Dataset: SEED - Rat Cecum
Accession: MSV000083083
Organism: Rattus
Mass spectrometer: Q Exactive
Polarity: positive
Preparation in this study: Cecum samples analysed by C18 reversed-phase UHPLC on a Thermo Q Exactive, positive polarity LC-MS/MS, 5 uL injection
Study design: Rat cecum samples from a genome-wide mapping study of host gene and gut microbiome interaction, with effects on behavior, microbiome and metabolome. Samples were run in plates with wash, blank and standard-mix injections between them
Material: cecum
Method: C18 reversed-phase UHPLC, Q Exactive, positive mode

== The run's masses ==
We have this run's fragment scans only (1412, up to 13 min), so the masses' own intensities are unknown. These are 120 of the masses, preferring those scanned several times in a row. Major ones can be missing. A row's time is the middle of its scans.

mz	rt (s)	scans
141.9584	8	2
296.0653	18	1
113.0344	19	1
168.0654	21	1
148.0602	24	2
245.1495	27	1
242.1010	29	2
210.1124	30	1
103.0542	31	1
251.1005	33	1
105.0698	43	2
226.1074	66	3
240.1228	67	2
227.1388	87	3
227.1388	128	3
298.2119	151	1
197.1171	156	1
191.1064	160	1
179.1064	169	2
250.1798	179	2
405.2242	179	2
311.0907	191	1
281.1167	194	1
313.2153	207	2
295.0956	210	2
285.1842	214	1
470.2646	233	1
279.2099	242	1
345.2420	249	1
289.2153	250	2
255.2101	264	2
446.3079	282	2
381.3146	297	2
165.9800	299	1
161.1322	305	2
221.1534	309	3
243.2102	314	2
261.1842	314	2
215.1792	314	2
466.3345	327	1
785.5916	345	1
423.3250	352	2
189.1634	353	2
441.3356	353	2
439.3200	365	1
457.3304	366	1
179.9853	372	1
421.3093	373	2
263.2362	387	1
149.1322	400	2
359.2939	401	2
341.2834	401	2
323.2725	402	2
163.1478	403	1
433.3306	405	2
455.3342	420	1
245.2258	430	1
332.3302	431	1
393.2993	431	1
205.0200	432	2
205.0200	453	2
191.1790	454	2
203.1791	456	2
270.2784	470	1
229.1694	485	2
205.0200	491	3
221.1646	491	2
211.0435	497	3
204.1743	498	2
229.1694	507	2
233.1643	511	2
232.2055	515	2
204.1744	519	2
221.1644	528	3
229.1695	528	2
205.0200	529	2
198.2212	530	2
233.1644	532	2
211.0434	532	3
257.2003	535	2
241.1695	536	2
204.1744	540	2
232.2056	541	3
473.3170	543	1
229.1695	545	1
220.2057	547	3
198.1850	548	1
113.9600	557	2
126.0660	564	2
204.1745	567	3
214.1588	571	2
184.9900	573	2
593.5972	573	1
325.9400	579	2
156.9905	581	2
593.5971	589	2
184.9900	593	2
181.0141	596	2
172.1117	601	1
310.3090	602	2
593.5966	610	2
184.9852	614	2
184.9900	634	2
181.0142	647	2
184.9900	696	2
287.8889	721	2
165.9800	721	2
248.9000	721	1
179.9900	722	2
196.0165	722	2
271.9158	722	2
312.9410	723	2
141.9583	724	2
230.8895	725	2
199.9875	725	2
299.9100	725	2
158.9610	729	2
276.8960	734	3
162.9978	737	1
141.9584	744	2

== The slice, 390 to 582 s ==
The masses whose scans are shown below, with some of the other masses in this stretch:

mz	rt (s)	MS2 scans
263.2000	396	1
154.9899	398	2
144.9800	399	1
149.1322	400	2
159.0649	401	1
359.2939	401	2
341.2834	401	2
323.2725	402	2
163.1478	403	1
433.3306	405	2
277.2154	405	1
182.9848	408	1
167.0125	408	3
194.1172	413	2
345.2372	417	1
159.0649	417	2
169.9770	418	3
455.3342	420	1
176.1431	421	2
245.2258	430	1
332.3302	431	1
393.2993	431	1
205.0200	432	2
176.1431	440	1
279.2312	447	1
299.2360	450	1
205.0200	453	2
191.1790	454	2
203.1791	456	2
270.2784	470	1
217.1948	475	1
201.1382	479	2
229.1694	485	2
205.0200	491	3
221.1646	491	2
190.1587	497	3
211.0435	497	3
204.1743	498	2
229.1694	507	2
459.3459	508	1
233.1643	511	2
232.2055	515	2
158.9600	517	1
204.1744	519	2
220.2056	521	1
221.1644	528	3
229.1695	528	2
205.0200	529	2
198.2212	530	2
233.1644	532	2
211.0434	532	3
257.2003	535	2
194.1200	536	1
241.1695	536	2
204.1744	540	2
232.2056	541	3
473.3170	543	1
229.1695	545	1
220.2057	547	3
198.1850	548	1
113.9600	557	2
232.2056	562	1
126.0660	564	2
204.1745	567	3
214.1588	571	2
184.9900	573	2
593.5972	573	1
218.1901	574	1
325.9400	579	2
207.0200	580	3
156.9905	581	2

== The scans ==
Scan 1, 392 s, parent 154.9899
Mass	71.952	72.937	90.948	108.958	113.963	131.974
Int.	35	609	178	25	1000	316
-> Reads as inorganic or metal-containing ion. (p = 0.80)

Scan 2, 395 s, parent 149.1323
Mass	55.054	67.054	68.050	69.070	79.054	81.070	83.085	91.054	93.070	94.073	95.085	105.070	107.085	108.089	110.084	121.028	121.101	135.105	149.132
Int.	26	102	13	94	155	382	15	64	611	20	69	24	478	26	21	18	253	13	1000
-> The ion is C11H17+. (p = 1.00).
Peak assignments:
  55.054: C4H7+
  67.054: C5H7+
  69.070: C5H9+
  79.054: C6H7+
  81.070: C6H9+
  91.054: C7H7+
  93.070: C7H9+
  95.085: C7H11+
  107.085: C8H11+
  121.101: C9H13+
  149.132: C11H17+ precursor

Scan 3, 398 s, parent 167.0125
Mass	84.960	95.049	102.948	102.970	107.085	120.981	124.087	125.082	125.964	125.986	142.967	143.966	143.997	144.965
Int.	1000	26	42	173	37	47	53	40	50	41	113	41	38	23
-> Reads as inorganic or metal-containing ion. (p = 0.80)

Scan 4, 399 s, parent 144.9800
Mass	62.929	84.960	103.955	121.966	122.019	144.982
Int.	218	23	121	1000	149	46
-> Reads as inorganic or metal-containing ion. (p = 0.80)

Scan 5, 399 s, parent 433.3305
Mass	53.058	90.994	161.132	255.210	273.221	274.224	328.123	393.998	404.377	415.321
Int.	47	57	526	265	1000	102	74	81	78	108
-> The ion is C27H45O4+. (p = 1.00).
Peak assignments:
  161.132: C12H17+
  255.210: C19H27+
  273.221: C19H29O+
  415.321: C27H43O3+

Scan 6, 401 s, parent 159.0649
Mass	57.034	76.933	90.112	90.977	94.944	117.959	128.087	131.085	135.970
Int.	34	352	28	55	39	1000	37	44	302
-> Reads as inorganic or metal-containing ion. (p = 0.80)

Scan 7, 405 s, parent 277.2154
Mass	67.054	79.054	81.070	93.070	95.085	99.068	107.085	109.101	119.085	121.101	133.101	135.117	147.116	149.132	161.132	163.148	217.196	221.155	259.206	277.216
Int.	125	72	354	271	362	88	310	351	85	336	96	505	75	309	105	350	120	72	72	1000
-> The ion is C18H29O2+. (p = 1.00).
Peak assignments:
  67.054: C5H7+
  79.054: C6H7+
  81.070: C6H9+
  93.070: C7H9+
  95.085: C7H11+
  107.085: C8H11+
  109.101: C8H13+
  119.085: C9H11+
  121.101: C9H13+
  133.101: C10H13+
  135.117: C10H15+
  147.116: C11H15+
  149.132: C11H17+
  161.132: C12H17+
  163.148: C12H19+
  217.196: C16H25+
  259.206: C18H27O+
  277.216: C18H29O2+ precursor

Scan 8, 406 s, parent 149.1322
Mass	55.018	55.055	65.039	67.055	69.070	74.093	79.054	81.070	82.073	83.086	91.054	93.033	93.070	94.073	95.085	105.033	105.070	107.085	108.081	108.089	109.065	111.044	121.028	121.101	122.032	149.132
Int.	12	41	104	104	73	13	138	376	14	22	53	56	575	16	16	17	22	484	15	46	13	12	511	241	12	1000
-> The ion is C11H17+. (p = 1.00).
Peak assignments:
  55.055: C4H7+
  65.039: C5H5+
  67.055: C5H7+
  69.070: C5H9+
  79.054: C6H7+
  81.070: C6H9+
  91.054: C7H7+
  93.070: C7H9+
  107.085: C8H11+
  121.101: C9H13+
  149.132: C11H17+ precursor

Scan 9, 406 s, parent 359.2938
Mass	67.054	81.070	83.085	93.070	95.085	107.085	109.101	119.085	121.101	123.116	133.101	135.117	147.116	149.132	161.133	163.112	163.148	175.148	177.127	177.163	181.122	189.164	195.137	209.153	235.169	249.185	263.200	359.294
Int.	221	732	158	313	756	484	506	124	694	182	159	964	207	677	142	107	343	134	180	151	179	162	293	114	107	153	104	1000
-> C24H40O3, seen as [M+H-H2O]+. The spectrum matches Lithocholic acid, CC(CCC(=O)O)C1CCC2C3CCC4CC(O)CCC4(C)C3CCC12C (MSI level 2). A positional isomer or stereoisomer could give the same spectrum. Compound class: Steroids and steroid derivatives.
Peak assignments:
  67.054: C5H7+
  81.070: C6H9+
  83.085: C6H11+
  93.070: C7H9+
  95.085: C7H11+
  107.085: C8H11+
  109.101: C8H13+
  119.085: C9H11+
  121.101: C9H13+
  123.116: C9H15+
  133.101: C10H13+
  135.117: C10H15+
  147.116: C11H15+
  149.132: C11H17+
  161.133: C12H17+
  163.112: C11H15O+
  163.148: C12H19+
  175.148: C13H19+
  177.127: C12H17O+
  177.163: C13H21+
  181.122: C11H17O2+
  189.164: C14H21+
  195.137: C12H19O2+
  209.153: C13H21O2+
  235.169: C15H23O2+
  249.185: C16H25O2+
  263.200: C17H27O2+
  359.294: C24H39O2+ precursor

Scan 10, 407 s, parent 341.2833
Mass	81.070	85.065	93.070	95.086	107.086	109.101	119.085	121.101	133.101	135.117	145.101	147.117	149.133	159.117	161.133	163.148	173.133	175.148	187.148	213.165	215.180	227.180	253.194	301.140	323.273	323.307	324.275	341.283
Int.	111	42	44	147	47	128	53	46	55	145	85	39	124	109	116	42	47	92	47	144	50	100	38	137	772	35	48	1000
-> The ion is C24H37O+. (p = 1.00). Class: Steroids and steroid derivatives.
Possible structures (probability):
  CC(CCC=O)C1CCC2C3CCC4CC(O)CCC4(C)C3=CCC12C as [M+H-H2O]+ 4%
  CC(=O)CCCC1CCC2C3CC=C4CC(O)CCC4(C)C3CCC12C as [M+H-H2O]+ 3%
  Lithocholic acid, CC(CCC(=O)O)C1CCC2C3CCC4CC(O)CCC4(C)C3CCC12C as [M+H-2H2O]+ 3%
  other 90%
Peak assignments:
  81.070: C6H9+
  85.065: C5H9O+
  93.070: C7H9+
  95.086: C7H11+
  107.086: C8H11+
  109.101: C8H13+
  119.085: C9H11+
  121.101: C9H13+
  133.101: C10H13+
  135.117: C10H15+
  145.101: C11H13+
  147.117: C11H15+
  149.133: C11H17+
  159.117: C12H15+
  161.133: C12H17+
  163.148: C12H19+
  173.133: C13H17+
  175.148: C13H19+
  187.148: C14H19+
  215.180: C16H23+
  227.180: C17H23+
  253.194: C19H25+
  323.273: C24H35+
  341.283: C24H37O+ precursor

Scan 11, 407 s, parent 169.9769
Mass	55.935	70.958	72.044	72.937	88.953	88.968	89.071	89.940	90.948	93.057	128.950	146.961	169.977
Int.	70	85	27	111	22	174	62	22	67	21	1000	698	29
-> Reads as inorganic or metal-containing ion. (p = 0.80)

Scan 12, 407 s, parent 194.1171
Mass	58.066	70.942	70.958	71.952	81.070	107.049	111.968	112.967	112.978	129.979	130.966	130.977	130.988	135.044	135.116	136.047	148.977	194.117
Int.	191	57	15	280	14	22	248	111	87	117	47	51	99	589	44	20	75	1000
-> Likely formula C11H16NO2 ([M]+, ion C11H16NO2+).

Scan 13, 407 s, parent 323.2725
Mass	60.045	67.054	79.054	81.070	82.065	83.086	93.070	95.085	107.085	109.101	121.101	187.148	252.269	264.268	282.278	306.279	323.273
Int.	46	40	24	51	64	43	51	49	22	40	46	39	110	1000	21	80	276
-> Tentative composition C24H35+. This scan alone may not settle the call. Much of the strong signal is not assigned to this ion.

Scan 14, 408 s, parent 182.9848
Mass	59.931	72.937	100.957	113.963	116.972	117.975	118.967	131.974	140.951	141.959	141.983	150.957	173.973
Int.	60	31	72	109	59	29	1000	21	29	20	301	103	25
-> Reads as inorganic or metal-containing ion. (p = 0.80)

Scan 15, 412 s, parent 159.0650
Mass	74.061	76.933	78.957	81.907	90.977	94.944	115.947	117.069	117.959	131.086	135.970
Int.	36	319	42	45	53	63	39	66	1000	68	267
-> Reads as inorganic or metal-containing ion. (p = 0.80)

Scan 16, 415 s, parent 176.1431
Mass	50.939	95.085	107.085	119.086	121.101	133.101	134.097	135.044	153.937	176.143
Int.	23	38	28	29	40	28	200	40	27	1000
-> The ion is C12H18N+. (p = 0.99).
Peak assignments:
  95.085: C7H11+
  107.085: C8H11+
  119.086: C9H11+
  121.101: C9H13+
  133.101: C10H13+
  134.097: C9H12N+
  176.143: C12H18N+ precursor

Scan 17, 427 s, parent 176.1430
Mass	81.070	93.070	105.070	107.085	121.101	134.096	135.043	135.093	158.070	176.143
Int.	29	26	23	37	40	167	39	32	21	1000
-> The ion is C12H18N+. (p = 0.99).
Peak assignments:
  81.070: C6H9+
  93.070: C7H9+
  105.070: C8H9+
  107.085: C8H11+
  121.101: C9H13+
  134.096: C9H12N+
  176.143: C12H18N+ precursor

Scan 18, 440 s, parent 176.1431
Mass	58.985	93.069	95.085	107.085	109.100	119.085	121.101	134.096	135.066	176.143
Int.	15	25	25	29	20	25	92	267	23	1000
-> The ion is C12H18N+. (p = 0.99).
Peak assignments:
  93.069: C7H9+
  95.085: C7H11+
  107.085: C8H11+
  109.100: C8H13+
  119.085: C9H11+
  121.101: C9H13+
  134.096: C9H12N+
  176.143: C12H18N+ precursor

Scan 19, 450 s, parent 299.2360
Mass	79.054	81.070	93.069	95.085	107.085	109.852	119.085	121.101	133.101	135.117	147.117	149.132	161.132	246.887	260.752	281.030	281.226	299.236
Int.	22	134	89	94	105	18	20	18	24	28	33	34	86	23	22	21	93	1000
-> The ion is C21H31O+. (p = 1.00). Class: Steroids and steroid derivatives.
Peak assignments:
  79.054: C6H7+
  81.070: C6H9+
  93.069: C7H9+
  95.085: C7H11+
  107.085: C8H11+
  119.085: C9H11+
  121.101: C9H13+
  133.101: C10H13+
  135.117: C10H15+
  147.117: C11H15+
  149.132: C11H17+
  161.132: C12H17+
  281.226: C21H29+
  299.236: C21H31O+ precursor

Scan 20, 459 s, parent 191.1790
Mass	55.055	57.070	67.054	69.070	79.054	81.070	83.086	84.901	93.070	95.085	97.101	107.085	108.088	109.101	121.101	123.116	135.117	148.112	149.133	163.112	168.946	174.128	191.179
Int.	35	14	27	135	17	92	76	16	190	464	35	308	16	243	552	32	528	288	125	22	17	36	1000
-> The ion is C14H23+. (p = 1.00).
Peak assignments:
  55.055: C4H7+
  67.054: C5H7+
  69.070: C5H9+
  81.070: C6H9+
  83.086: C6H11+
  93.070: C7H9+
  95.085: C7H11+
  97.101: C7H13+
  107.085: C8H11+
  109.101: C8H13+
  121.101: C9H13+
  123.116: C9H15+
  135.117: C10H15+
  149.133: C11H17+
  191.179: C14H23+ precursor

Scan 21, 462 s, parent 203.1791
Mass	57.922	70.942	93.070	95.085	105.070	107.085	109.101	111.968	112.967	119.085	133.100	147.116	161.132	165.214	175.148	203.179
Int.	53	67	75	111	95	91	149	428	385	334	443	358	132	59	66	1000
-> The ion is C15H23+. (p = 1.00).
Peak assignments:
  93.070: C7H9+
  95.085: C7H11+
  105.070: C8H9+
  107.085: C8H11+
  109.101: C8H13+
  119.085: C9H11+
  133.100: C10H13+
  147.116: C11H15+
  161.132: C12H17+
  175.148: C13H19+
  203.179: C15H23+ precursor

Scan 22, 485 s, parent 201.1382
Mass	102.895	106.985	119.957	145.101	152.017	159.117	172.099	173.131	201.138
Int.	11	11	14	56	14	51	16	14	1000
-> Tentative composition C13H17N2+. (p = 0.84).
Peak assignments:
  145.101: C11H13+
  159.117: C12H15+
  172.099: C11H12N2+•
  201.138: C13H17N2+ precursor

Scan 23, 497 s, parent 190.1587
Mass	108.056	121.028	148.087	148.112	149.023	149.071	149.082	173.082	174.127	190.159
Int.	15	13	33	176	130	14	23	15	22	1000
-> The ion is C13H20N+. (p = 1.00).
Possible structures for C13H19N [M+H]+ (probability):
  3,3-dimethyl-6-propan-2-yl-1,2-dihydroindole, CC(C)c1ccc2c(c1)NCC2(C)C 4%
  2-methyl-8-propan-2-yl-1,2,3,4-tetrahydroquinoline, CC1CCc2cccc(C(C)C)c2N1 4%
  3,3-dimethyl-7-propan-2-yl-1,2-dihydroindole, CC(C)c1cccc2c1NCC2(C)C 4%
  other 88%
Peak assignments:
  148.112: C10H14N+
  174.127: C12H16N+
  190.159: C13H20N+ precursor

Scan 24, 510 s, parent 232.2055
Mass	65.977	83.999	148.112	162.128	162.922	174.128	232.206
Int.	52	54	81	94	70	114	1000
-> The ion is C16H26N+. (p = 1.00).
Peak assignments:
  148.112: C10H14N+
  162.128: C11H16N+
  174.128: C12H16N+
  232.206: C16H26N+ precursor

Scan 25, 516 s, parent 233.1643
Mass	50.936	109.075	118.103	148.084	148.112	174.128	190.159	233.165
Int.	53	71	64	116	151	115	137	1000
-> The ion is C14H21N2O+. (p = 0.99).
Peak assignments:
  109.075: C6H9N2+
  148.112: C10H14N+
  174.128: C12H16N+
  190.159: C13H20N+
  233.165: C14H21N2O+ precursor

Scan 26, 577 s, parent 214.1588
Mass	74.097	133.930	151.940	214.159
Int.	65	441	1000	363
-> Reads as inorganic or metal-containing ion. This scan alone may not settle the call. (p = 0.78)

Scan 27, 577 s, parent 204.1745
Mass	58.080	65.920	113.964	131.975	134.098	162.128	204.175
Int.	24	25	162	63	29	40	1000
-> Tentative composition C14H22N+. This scan alone may not settle the call.

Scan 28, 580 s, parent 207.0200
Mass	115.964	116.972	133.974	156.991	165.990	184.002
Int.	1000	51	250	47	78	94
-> Reads as inorganic or metal-containing ion. This scan alone may not settle the call. (p = 0.78)

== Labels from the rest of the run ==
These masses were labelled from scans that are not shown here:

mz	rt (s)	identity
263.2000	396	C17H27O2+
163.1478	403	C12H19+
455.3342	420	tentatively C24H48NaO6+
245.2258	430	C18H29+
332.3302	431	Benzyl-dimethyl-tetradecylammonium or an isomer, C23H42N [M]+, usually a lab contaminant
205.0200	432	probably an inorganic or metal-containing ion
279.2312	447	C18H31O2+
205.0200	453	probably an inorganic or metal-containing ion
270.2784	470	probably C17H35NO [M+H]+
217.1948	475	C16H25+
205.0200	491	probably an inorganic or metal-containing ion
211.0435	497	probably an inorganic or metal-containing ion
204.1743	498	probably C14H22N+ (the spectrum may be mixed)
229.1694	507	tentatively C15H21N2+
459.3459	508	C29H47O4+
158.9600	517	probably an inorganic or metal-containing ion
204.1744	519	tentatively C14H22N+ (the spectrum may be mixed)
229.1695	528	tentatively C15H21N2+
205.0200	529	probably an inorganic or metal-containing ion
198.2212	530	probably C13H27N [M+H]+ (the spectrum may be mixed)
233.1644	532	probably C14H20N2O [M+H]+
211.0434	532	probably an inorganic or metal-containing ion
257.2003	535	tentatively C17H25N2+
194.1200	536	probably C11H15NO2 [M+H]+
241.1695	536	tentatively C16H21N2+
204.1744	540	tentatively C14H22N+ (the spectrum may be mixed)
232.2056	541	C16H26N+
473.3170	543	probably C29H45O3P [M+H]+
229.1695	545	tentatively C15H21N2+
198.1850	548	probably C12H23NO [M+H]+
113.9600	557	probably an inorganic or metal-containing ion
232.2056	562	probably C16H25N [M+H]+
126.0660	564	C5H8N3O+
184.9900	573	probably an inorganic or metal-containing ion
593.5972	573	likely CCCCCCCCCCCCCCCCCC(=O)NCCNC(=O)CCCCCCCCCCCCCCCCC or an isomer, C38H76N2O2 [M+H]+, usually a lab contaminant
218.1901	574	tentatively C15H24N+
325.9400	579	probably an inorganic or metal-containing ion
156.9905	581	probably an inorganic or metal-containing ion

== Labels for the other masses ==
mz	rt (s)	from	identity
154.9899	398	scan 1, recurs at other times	probably an inorganic or metal-containing ion (perhaps background, or a peak's tail)
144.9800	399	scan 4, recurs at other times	probably an inorganic or metal-containing ion (perhaps background, or a peak's tail)
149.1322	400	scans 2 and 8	C11H17+
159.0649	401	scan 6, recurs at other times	probably an inorganic or metal-containing ion (perhaps background, or a peak's tail)
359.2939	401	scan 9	putatively Lithocholic acid, C24H40O3 [M+H-H2O]+
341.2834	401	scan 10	C24H37O+
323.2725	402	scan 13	tentatively C24H35+ (the spectrum may be mixed)
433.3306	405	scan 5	C27H45O4+
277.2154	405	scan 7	C18H29O2+
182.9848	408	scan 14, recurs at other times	probably an inorganic or metal-containing ion (perhaps background, or a peak's tail)
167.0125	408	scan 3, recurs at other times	probably an inorganic or metal-containing ion (perhaps background, or a peak's tail)
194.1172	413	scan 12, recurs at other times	probably C11H16NO2 [M]+ (perhaps background, or a peak's tail)
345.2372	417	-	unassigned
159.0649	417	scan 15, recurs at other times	probably an inorganic or metal-containing ion (perhaps background, or a peak's tail)
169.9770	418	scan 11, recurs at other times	probably an inorganic or metal-containing ion (perhaps background, or a peak's tail)
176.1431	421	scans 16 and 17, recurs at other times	C12H18N+ (perhaps background, or a peak's tail)
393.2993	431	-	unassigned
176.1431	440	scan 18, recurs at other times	C12H18N+ (perhaps background, or a peak's tail)
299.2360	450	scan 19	C21H31O+
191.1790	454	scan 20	C14H23+
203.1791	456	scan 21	C15H23+
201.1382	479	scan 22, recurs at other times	tentatively C13H17N2+ (perhaps background, or a peak's tail)
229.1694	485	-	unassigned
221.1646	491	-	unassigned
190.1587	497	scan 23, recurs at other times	C13H20N+ (perhaps background, or a peak's tail)
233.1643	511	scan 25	C14H21N2O+
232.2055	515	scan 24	C16H26N+
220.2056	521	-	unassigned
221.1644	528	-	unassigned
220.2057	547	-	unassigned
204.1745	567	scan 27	tentatively C14H22N+
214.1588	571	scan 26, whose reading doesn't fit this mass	unassigned
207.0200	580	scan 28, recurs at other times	probably an inorganic or metal-containing ion (perhaps background, or a peak's tail)